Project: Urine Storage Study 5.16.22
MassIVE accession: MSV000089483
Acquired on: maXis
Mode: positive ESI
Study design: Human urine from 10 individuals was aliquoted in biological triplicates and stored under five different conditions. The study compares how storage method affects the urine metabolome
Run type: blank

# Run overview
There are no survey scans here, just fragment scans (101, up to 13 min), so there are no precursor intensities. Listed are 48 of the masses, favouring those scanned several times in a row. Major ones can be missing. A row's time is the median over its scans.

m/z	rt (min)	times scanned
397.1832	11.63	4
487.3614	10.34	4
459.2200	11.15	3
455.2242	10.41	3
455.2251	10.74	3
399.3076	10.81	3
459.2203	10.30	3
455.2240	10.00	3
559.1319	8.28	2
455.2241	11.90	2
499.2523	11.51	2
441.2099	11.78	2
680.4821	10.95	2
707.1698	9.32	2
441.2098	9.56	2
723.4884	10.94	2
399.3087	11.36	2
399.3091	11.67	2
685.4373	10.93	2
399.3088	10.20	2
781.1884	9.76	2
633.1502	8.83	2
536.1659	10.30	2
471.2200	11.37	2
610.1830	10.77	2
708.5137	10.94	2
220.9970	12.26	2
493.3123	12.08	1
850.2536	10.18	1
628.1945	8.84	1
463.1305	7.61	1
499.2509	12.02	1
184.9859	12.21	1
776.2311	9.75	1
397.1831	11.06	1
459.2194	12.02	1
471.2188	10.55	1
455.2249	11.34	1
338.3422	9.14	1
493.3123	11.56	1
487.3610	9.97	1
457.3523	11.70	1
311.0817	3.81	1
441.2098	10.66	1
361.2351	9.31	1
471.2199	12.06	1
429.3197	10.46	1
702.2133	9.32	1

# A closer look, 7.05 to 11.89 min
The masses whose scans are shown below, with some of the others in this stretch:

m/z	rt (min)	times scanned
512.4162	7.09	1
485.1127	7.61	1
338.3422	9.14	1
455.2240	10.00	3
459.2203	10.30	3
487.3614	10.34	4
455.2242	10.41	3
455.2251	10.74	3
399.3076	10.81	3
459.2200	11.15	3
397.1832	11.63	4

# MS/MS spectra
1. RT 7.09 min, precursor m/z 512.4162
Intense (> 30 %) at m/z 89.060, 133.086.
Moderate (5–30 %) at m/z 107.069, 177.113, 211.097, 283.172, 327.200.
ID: C26H58NO8+; most likely C26H54O8 as [M+NH4]+. No structure assigned. Class: Organooxygen compounds.
Assigned peaks: m/z 327.200 C14H31O8+; m/z 211.097 C11H15O4+; m/z 177.113 C8H17O4+; m/z 133.086 C6H13O3+; m/z 107.069 C4H11O3+; m/z 89.060 C4H9O2+

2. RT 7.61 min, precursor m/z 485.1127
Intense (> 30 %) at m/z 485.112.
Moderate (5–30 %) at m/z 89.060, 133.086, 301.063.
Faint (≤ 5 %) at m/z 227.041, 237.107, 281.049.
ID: Composition C23H21F3N2NaO3S+; not identified further. This ion alone may not settle the call.

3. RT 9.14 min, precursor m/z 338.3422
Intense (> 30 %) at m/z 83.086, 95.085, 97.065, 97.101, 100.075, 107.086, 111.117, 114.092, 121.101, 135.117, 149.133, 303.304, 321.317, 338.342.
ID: Composition C22H44NO+; not identified further. Class: Fatty Acyls.
Assigned peaks: m/z 338.342 precursor; m/z 321.317 C22H41O+; m/z 303.304 C22H39+; m/z 149.133 C11H17+; m/z 135.117 C10H15+; m/z 121.101 C9H13+; m/z 114.092 C6H12NO+; m/z 111.117 C8H15+; m/z 107.086 C8H11+; m/z 100.075 C5H10NO+; m/z 97.101 C7H13+; m/z 97.065 C6H9O+; m/z 95.085 C7H11+; m/z 83.086 C6H11+

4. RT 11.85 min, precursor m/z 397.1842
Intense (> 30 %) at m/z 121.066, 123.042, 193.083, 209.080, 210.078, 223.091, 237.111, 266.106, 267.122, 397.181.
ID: C18H30NaO8+; most likely C18H30O8 as [M+Na]+. No structure assigned.
Assigned peaks: m/z 397.181 precursor; m/z 193.083 C9H14NaO3+; m/z 121.066 C8H9O+

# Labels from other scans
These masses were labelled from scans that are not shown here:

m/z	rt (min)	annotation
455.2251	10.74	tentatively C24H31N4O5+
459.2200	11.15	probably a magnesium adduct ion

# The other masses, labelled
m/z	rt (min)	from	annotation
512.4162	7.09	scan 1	probably C26H54O8 [M+NH4]+
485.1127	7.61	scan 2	probably C23H21F3N2NaO3S+
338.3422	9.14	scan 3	C22H44NO+
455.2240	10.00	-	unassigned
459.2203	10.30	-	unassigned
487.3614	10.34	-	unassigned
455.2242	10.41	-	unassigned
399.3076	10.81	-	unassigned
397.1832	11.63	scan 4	probably C18H30O8 [M+Na]+